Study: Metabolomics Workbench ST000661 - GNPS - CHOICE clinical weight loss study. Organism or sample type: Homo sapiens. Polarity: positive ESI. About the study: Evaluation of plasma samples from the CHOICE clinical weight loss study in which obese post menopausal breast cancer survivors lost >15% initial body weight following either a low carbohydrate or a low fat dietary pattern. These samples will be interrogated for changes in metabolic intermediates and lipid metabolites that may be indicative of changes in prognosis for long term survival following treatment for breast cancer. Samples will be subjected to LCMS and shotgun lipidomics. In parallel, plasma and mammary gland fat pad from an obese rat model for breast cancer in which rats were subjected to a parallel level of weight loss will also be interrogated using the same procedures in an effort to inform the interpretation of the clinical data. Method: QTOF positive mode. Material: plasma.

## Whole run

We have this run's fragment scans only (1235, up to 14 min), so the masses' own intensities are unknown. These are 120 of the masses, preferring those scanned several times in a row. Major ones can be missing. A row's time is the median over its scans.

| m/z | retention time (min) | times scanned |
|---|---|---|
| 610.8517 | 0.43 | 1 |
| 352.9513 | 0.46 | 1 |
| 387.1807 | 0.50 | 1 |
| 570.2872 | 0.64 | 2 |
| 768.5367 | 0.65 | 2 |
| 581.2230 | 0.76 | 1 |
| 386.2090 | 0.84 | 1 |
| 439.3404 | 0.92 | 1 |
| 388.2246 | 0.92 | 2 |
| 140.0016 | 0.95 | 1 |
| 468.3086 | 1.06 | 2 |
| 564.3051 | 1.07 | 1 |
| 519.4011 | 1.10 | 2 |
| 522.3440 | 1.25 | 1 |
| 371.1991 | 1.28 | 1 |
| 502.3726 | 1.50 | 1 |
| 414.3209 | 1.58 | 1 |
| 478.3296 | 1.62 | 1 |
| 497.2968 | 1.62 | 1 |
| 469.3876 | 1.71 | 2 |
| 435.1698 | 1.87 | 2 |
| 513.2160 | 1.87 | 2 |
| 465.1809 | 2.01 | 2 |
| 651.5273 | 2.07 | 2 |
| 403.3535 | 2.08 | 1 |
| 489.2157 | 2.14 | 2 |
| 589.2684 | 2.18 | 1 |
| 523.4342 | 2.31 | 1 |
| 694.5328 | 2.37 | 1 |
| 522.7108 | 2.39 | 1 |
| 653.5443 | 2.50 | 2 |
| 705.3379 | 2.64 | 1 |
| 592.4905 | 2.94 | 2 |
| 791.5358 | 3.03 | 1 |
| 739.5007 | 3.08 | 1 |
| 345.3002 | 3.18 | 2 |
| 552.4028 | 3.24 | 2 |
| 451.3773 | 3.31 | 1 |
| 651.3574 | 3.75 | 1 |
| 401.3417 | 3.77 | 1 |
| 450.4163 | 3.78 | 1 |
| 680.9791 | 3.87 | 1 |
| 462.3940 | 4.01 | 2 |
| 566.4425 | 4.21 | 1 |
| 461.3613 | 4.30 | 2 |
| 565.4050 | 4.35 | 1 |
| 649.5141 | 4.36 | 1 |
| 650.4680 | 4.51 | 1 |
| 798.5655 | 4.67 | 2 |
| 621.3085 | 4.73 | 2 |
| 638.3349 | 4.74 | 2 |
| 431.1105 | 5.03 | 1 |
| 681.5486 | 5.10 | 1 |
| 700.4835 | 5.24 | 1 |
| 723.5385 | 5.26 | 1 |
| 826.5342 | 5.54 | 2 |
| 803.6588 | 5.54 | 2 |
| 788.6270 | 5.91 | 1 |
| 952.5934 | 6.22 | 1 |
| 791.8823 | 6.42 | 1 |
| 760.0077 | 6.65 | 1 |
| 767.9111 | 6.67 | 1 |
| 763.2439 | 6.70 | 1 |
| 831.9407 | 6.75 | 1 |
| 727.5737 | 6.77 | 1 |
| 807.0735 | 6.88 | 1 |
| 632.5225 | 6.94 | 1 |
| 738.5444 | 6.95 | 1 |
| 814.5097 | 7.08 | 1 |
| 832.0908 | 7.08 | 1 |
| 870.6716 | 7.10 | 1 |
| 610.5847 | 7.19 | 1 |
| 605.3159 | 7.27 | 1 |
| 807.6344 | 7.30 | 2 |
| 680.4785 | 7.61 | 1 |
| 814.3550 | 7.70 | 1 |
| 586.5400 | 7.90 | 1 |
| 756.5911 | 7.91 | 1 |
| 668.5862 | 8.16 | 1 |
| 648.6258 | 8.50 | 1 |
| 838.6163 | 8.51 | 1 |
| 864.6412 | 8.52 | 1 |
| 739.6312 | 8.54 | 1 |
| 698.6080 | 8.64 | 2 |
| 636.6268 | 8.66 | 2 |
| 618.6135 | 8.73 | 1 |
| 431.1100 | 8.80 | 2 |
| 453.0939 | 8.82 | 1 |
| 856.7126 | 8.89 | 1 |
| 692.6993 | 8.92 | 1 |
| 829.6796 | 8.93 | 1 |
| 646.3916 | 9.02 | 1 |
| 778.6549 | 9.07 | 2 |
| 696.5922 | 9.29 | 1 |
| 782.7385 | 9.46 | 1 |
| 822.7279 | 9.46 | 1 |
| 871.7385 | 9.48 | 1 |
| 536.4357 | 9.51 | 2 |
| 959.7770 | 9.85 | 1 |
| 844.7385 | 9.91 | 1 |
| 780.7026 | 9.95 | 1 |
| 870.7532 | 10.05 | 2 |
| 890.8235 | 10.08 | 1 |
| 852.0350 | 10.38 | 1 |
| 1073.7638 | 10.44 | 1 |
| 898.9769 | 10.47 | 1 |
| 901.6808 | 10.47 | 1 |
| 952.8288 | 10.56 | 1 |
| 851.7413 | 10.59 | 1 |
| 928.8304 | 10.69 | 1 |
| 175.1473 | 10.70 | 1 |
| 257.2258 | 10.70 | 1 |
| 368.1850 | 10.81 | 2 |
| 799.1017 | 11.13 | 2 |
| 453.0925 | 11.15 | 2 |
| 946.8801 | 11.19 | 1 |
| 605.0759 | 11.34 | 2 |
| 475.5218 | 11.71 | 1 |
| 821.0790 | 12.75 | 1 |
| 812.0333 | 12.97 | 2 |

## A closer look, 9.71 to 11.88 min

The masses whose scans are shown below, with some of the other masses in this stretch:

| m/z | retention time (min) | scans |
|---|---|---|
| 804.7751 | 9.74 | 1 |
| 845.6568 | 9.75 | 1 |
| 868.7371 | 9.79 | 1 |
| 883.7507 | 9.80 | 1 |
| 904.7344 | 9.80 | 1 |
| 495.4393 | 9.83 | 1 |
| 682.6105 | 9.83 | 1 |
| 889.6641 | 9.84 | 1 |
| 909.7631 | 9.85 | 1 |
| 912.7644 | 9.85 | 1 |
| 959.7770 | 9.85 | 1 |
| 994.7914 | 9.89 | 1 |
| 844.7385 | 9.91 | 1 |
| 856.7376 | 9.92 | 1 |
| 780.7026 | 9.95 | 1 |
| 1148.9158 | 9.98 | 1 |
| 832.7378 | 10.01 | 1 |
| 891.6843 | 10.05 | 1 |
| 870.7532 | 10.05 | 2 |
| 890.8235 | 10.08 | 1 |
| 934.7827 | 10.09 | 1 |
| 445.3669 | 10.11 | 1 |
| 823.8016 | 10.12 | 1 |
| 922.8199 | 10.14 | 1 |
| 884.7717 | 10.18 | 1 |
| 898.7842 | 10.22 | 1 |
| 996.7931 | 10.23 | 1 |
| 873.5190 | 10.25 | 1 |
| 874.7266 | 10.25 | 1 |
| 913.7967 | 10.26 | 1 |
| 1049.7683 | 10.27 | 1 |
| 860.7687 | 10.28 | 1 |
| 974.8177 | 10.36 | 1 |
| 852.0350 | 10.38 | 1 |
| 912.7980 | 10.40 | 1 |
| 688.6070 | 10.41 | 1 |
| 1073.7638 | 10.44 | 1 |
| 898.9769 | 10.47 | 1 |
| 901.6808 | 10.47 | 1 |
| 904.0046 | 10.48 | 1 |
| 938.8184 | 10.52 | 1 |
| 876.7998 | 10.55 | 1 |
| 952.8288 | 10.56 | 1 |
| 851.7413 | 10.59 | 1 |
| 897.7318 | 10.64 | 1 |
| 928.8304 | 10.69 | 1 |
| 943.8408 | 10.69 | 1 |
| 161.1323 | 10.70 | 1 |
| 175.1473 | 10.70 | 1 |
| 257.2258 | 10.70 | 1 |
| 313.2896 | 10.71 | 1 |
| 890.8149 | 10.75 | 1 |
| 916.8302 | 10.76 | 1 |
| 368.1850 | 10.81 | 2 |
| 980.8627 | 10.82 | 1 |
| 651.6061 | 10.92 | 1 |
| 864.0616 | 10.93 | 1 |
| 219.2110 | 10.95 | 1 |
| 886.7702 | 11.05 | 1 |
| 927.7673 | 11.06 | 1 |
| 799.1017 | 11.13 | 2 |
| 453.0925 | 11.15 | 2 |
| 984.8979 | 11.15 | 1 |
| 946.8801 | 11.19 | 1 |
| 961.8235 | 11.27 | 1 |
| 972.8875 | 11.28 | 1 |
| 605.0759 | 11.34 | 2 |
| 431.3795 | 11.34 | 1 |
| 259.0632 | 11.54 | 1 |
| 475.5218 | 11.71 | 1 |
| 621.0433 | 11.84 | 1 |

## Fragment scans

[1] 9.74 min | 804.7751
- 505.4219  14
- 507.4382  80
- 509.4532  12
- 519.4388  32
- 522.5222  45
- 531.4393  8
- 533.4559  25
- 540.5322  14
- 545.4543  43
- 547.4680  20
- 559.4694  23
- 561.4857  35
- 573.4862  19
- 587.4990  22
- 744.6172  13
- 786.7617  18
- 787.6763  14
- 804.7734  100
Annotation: Ion formula probably C52H102NO4+.

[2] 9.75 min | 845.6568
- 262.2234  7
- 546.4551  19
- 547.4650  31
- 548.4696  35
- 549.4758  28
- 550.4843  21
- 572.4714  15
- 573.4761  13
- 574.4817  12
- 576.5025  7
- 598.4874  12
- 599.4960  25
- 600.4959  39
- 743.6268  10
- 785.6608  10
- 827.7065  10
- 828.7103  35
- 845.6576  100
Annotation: Ion formula probably C53H90NaO6+. This ion alone may not settle the call.

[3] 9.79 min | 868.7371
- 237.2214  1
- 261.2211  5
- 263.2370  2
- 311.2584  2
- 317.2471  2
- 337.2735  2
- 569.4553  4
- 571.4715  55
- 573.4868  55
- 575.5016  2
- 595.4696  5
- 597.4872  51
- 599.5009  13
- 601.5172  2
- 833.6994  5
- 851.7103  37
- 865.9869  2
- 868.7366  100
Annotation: Level 3: TG 52:6 | C55H94O6 | [M+NH4]+. Sum composition; the individual chains are not resolved.
Annotated peaks: 261.2211 C18H29O+ | 337.2735 C21H37O3+ | 569.4553 C37H61O4+ | 571.4715 C37H63O4+ | 573.4868 C37H65O4+ | 595.4696 C39H63O4+ | 597.4872 C39H65O4+ | 599.5009 C39H67O4+ | 833.6994 C55H93O5+ loss of H2O + NH3 | 851.7103 C55H95O6+ loss of NH3 | 868.7366 precursor

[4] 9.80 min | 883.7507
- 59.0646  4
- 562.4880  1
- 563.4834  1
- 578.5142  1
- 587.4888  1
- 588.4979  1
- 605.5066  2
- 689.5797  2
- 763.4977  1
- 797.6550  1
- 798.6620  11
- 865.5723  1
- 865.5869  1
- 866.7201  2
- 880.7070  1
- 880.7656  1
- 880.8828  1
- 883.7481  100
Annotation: Ion formula probably C55H99N2O6+. This ion alone may not settle the call. (p = 0.64).
Annotated peaks: 563.4834 C39H63O2+ | 578.5142 C36H68NO4+ | 587.4888 C37H65NO4+• | 588.4979 C37H66NO4+ | 689.5797 C42H77N2O5+ | 798.6620 C50H88NO6+ loss of C5H11N | 866.7201 C55H96NO6+ loss of NH3 | 883.7481 precursor

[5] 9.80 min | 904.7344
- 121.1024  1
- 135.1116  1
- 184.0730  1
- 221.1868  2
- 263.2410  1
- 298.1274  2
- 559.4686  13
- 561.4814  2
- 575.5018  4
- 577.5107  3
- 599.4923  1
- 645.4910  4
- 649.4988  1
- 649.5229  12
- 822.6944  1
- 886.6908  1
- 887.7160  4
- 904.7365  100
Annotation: Ion formula probably C58H98NO6+.
Annotated peaks: 298.1274 C14H20NO6+ | 559.4686 C36H63O4+ | 575.5018 C37H67O4+ | 645.4910 C43H65O4+ | 649.5229 C43H69O4+ | 822.6944 C53H92NO5+ loss of C5H6O | 887.7160 C58H95O6+ loss of NH3 | 904.7365 precursor

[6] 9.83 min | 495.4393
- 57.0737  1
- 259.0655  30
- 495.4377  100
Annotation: The ion is C31H59O4+. Possibly formed in the source.

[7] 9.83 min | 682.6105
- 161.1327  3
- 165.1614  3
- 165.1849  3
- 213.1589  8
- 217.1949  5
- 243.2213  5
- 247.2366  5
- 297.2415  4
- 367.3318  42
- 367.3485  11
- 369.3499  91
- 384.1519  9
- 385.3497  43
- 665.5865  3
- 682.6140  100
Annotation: The ion is C45H80NO3+. This scan alone may not settle the call.

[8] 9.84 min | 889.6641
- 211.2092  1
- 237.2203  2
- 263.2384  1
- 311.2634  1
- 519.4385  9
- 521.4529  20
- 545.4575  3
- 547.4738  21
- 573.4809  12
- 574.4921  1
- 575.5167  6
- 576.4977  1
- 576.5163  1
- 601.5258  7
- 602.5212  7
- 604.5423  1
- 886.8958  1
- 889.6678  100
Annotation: Elutes with scan 3, and the two masses fit one molecule, C55H94O6, as [M+NH4]+ there and [M+K]+ here. The ion is then C55H94KO6+.
Annotated peaks: 237.2203 C16H29O+ | 263.2384 C18H31O+ | 519.4385 C33H59O4+ | 545.4575 C35H61O4+ | 547.4738 C35H63O4+ | 573.4809 C39H66K+ | 602.5212 C41H71K+• | 889.6678 precursor

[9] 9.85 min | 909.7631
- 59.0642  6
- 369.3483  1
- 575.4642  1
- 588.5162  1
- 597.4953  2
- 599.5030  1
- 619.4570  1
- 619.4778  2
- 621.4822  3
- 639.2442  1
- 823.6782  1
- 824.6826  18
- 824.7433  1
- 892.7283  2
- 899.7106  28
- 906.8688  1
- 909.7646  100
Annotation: Ion formula probably C57H101N2O6+. This ion alone may not settle the call.

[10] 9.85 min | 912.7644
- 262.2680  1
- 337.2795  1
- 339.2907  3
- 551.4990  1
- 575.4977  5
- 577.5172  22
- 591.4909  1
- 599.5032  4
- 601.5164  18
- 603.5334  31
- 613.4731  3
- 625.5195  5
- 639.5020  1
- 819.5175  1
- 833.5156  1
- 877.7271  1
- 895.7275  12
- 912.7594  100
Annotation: Ion formula probably C57H102NO7+.
Annotated peaks: 339.2907 C21H39O3+ | 577.5172 C37H69O4+ | 599.5032 C39H67O4+ | 601.5164 C39H69O4+ | 603.5334 C39H71O4+ | 625.5195 C41H69O4+ | 639.5020 C41H67O5+ | 877.7271 C57H97O6+ loss of H2O + NH3 | 912.7594 precursor

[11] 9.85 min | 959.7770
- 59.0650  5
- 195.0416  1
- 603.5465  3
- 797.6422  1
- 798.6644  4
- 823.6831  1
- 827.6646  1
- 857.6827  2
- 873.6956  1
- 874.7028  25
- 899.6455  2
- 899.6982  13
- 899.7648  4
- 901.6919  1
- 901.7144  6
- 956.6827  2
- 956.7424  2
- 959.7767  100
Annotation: Ion formula probably C61H103N2O6+. This ion alone may not settle the call. (p = 0.71).
Annotated peaks: 873.6956 C57H93O6+ loss of C4H10N2 | 874.7028 C60H92NO3+ | 899.6982 C58H93NO6+• | 899.7648 C59H99N2O4+ loss of C2H4O2 | 901.7144 C58H95NO6+• | 959.7767 precursor

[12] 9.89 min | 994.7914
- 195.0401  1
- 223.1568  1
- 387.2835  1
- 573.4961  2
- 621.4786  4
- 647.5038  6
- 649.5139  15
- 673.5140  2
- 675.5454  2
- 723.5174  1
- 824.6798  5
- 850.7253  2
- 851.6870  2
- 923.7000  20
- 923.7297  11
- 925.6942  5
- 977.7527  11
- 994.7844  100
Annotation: Ion formula probably C65H104NO6+. (p = 0.89). Likely class: Glycerolipids. This scan alone may not settle the call.
Annotated peaks: 621.4786 C40H63NO4+• | 647.5038 C43H67O4+ | 824.6798 C52H90NO6+ | 851.6870 C58H91O4+ | 923.7000 C60H93NO6+• | 923.7297 C65H95O3+ | 994.7844 precursor

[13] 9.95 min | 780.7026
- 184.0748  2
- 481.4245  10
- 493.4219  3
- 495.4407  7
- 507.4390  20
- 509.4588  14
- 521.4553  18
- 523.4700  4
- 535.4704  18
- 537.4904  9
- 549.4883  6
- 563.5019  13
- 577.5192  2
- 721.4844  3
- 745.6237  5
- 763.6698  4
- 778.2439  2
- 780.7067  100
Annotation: The ion is C48H94NO6+. (p = 1.00). Likely class: Glycerolipids.
Annotated peaks: 184.0748 C12H10NO+ | 481.4245 C30H57O4+ | 495.4407 C31H59O4+ | 507.4390 C32H59O4+ | 509.4588 C32H61O4+ | 521.4553 C33H61O4+ | 523.4700 C33H63O4+ | 535.4704 C34H63O4+ | 537.4904 C34H65O4+ | 549.4883 C35H65O4+ | 563.5019 C36H67O4+ | 577.5192 C37H69O4+ | 780.7067 precursor

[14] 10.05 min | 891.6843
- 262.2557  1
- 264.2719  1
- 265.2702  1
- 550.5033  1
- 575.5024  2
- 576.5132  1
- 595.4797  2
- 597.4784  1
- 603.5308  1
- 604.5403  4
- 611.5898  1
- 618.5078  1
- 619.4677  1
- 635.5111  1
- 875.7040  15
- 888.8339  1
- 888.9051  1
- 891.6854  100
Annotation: The ion is C55H96KO6+. This ion alone may not settle the call.

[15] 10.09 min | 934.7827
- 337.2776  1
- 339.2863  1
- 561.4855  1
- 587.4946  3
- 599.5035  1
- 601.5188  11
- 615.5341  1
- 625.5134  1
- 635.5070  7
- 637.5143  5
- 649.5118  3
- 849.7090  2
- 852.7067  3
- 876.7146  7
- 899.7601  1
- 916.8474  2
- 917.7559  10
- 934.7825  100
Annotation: Ion formula probably C60H104NO6+. (p = 0.87). Likely class: Glycerolipids.
Annotated peaks: 561.4855 C36H65O4+ | 587.4946 C37H65NO4+• | 599.5035 C39H67O4+ | 601.5188 C39H69O4+ | 615.5341 C40H71O4+ | 635.5070 C42H67O4+ | 849.7090 C59H93O3+ | 852.7067 C54H94NO6+ loss of C6H10 | 876.7146 C57H96O6+• | 917.7559 C60H101O6+ loss of NH3 | 934.7825 precursor

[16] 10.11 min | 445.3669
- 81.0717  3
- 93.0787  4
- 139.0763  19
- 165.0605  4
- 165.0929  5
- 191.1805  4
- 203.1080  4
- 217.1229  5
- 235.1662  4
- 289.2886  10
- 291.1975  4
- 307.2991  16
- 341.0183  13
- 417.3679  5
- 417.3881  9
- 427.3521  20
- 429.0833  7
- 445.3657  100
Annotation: The ion is C29H49O3+. This scan alone may not settle the call.

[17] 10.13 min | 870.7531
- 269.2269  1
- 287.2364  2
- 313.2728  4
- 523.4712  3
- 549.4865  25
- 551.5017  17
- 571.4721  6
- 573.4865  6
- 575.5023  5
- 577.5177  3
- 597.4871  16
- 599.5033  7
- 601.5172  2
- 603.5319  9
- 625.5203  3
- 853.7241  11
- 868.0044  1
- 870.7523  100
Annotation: triacylglycerol; TG 52:5; C55H96O6; [M+NH4]+. Sum composition; the individual chains are not resolved.
Annotated peaks: 269.2269 C20H29+ | 287.2364 C20H31O+ | 313.2728 C19H37O3+ | 523.4712 C33H63O4+ | 549.4865 C35H65O4+ | 551.5017 C35H67O4+ | 571.4721 C37H63O4+ | 573.4865 C37H65O4+ | 575.5023 C37H67O4+ | 577.5177 C37H69O4+ | 597.4871 C39H65O4+ | 599.5033 C39H67O4+ | 601.5172 C39H69O4+ | 603.5319 C39H71O4+ | 625.5203 C41H69O4+ | 853.7241 C55H97O6+ loss of NH3 | 870.7523 precursor

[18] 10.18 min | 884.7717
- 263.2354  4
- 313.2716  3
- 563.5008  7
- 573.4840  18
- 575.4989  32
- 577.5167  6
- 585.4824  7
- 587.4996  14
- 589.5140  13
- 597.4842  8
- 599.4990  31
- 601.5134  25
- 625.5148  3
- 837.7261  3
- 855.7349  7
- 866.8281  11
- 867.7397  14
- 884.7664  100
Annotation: The ion is C56H102NO6+. This scan alone may not settle the call.

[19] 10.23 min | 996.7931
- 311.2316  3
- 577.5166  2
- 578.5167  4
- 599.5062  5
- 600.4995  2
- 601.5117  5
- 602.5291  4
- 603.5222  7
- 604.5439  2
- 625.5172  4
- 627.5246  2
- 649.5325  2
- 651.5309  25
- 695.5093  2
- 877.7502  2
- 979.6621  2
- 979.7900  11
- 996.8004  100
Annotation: Ion formula probably C65H106NO6+. This scan alone may not settle the call. (p = 0.63).
Annotated peaks: 577.5166 C37H69O4+ | 578.5167 C36H68NO4+ | 600.4995 C38H66NO4+ | 602.5291 C42H68NO+ | 603.5222 C38H69NO4+• | 604.5439 C42H70NO+ | 625.5172 C41H69O4+ | 649.5325 C47H69O+ | 651.5309 C43H71O4+ | 996.8004 precursor

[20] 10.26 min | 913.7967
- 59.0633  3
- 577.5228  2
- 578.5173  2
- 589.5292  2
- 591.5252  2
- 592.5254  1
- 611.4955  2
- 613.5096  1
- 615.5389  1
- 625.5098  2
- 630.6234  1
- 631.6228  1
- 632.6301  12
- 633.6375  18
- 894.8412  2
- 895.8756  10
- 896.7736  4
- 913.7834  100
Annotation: Ion formula probably C58H106NO6+. What was isolated is the M+1 isotope of that ion. (p = 0.64)

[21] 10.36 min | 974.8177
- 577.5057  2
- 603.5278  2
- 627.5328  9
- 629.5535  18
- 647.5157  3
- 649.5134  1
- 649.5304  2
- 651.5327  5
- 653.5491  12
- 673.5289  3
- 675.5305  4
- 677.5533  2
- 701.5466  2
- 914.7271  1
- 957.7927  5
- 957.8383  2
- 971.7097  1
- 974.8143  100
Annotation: The ion is C63H108NO6+. (p = 0.99). Likely class: Glycerolipids.
Annotated peaks: 577.5057 C36H67NO4+• | 627.5328 C41H71O4+ | 647.5157 C39H69NO6+• | 651.5327 C43H71O4+ | 653.5491 C43H73O4+ | 673.5289 C41H71NO6+• | 675.5305 C45H71O4+ | 677.5533 C45H73O4+ | 701.5466 C47H73O4+ | 957.7927 C63H105O6+ loss of NH3 | 974.8143 precursor

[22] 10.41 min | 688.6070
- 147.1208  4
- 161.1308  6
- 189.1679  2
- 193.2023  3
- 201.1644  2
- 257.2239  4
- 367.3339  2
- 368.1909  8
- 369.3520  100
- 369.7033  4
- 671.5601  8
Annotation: Formula: undetermined. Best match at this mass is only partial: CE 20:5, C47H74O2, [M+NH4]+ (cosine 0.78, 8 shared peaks).

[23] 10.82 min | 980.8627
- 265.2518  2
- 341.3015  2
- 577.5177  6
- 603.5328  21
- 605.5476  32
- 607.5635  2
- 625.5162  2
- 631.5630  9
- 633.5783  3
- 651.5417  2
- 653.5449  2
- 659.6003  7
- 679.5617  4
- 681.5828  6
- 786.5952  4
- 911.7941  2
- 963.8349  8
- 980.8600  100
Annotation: The ion is C63H114NO6+. (p = 0.99). Likely class: Glycerolipids.
Annotated peaks: 265.2518 C18H33O+ | 577.5177 C37H69O4+ | 603.5328 C39H71O4+ | 605.5476 C39H73O4+ | 607.5635 C39H75O4+ | 625.5162 C41H69O4+ | 631.5630 C41H75O4+ | 633.5783 C41H77O4+ | 679.5617 C45H75O4+ | 681.5828 C45H77O4+ | 963.8349 C63H111O6+ loss of NH3 | 980.8600 precursor

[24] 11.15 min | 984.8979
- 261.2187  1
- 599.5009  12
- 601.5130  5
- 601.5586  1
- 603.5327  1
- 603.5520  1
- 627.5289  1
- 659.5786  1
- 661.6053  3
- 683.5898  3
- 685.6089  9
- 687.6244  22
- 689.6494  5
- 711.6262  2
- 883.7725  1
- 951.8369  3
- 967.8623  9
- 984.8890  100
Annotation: The ion is C63H118NO6+. (p = 1.00). Likely class: Glycerolipids.
Annotated peaks: 599.5009 C39H67O4+ | 603.5520 C36H75O6+ | 685.6089 C45H81O4+ | 687.6244 C45H83O4+ | 711.6262 C47H83O4+ | 883.7725 C57H103O6+ | 984.8890 precursor

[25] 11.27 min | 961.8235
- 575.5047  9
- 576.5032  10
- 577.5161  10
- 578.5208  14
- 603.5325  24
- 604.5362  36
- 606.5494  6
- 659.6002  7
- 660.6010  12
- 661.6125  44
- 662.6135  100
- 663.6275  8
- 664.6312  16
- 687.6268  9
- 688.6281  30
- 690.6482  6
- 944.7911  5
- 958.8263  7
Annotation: Ion formula probably C61H110NaO6+. This ion alone may not settle the call.

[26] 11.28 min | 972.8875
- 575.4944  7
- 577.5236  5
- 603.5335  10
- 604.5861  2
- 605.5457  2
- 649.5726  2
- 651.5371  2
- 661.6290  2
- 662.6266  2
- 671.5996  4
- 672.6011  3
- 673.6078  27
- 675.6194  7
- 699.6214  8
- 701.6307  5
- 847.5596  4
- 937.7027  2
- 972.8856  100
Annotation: Formula: undetermined. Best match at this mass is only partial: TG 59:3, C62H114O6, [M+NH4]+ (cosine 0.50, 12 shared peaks).

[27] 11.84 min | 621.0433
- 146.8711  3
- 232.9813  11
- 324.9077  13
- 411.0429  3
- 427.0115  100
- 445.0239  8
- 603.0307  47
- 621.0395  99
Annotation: Level 4: C21H24BrF3O13 | [M+H]+.
Annotated peaks: 427.0115 C14H10F3O12+ | 603.0307 C21H23BrF3O12+ loss of H2O | 621.0395 precursor

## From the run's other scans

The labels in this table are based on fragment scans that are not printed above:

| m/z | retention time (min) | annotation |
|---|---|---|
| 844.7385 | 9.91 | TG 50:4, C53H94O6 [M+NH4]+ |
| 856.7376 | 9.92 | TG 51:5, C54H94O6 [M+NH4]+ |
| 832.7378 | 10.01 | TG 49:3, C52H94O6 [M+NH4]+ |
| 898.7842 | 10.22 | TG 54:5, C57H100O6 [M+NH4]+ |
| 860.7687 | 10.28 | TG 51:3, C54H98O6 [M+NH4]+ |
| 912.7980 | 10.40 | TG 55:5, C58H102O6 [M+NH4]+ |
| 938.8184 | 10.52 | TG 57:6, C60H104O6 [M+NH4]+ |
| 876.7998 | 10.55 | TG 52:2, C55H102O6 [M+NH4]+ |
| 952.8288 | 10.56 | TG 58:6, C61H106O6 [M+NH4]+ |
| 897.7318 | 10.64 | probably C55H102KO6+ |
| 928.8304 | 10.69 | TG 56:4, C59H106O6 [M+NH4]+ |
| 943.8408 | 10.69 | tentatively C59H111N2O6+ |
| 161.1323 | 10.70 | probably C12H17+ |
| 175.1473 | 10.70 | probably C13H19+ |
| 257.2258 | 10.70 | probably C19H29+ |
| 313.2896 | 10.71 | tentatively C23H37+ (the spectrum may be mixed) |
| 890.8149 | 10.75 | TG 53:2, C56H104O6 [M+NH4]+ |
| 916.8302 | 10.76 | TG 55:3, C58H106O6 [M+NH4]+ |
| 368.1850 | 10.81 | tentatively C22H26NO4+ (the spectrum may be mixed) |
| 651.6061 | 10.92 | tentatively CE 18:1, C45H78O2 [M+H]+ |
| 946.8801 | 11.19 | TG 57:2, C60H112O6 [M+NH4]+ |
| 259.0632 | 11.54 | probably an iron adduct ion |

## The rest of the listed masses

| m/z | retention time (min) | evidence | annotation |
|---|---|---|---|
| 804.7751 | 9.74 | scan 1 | tentatively C52H102NO4+ |
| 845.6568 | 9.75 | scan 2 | tentatively C53H90NaO6+ |
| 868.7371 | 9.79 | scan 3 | TG 52:6, C55H94O6 [M+NH4]+ |
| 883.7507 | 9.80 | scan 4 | tentatively C55H99N2O6+ |
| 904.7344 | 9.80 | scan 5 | tentatively C58H98NO6+ |
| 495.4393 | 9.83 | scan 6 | probably C31H59O4+ |
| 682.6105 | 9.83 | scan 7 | probably C45H80NO3+ |
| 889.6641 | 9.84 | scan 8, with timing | probably [M+K]+ of the molecule that gives 868.7371 (TG 52:6) |
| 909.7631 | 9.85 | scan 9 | tentatively C57H101N2O6+ |
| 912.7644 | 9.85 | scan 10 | tentatively C57H102NO7+ |
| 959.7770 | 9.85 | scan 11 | tentatively C61H103N2O6+ |
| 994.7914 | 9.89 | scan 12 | tentatively C65H104NO6+ |
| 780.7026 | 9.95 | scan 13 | C48H94NO6+ |
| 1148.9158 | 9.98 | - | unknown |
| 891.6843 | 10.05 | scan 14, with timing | probably [M+K]+ of the molecule that gives 870.7532 (TG 52:5) |
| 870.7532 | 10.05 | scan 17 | TG 52:5, C55H96O6 [M+NH4]+ |
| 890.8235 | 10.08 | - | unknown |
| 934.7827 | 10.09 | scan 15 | tentatively C60H104NO6+ |
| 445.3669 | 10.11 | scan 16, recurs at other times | probably C29H49O3+ (perhaps background, or a peak's tail) |
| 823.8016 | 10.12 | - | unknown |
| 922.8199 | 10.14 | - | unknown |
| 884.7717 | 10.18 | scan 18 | probably C56H102NO6+ |
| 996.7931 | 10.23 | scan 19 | tentatively C65H106NO6+ |
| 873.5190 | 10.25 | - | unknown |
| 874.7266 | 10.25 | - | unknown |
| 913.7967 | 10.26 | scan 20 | perhaps an isotope peak of C58H106NO6+ |
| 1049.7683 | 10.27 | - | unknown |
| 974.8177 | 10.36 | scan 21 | C63H108NO6+ |
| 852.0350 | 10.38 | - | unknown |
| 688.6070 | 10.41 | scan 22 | unknown |
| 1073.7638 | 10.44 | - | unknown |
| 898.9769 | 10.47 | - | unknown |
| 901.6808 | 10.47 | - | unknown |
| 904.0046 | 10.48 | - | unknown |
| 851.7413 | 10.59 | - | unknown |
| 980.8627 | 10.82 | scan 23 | C63H114NO6+ |
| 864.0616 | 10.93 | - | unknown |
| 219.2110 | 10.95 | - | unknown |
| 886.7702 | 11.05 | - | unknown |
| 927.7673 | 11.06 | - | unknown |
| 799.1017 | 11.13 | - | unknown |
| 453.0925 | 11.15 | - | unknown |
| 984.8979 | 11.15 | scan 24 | C63H118NO6+ |
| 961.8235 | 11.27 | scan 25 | tentatively C61H110NaO6+ |
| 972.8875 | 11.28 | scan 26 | unknown |
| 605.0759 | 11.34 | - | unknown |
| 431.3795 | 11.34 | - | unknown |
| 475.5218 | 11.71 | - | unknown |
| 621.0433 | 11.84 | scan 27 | probably C21H24BrF3O13 [M+H]+ |

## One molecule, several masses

- At 9.79 min, 2 masses probably come from one molecule, TG 52:6 (C55H94O6): 868.7371 [M+NH4]+ and 889.6641 [M+K]+.
- At 10.05 min, 2 masses probably come from one molecule, TG 52:5 (C55H96O6): 870.7532 [M+NH4]+ and 891.6843 [M+K]+.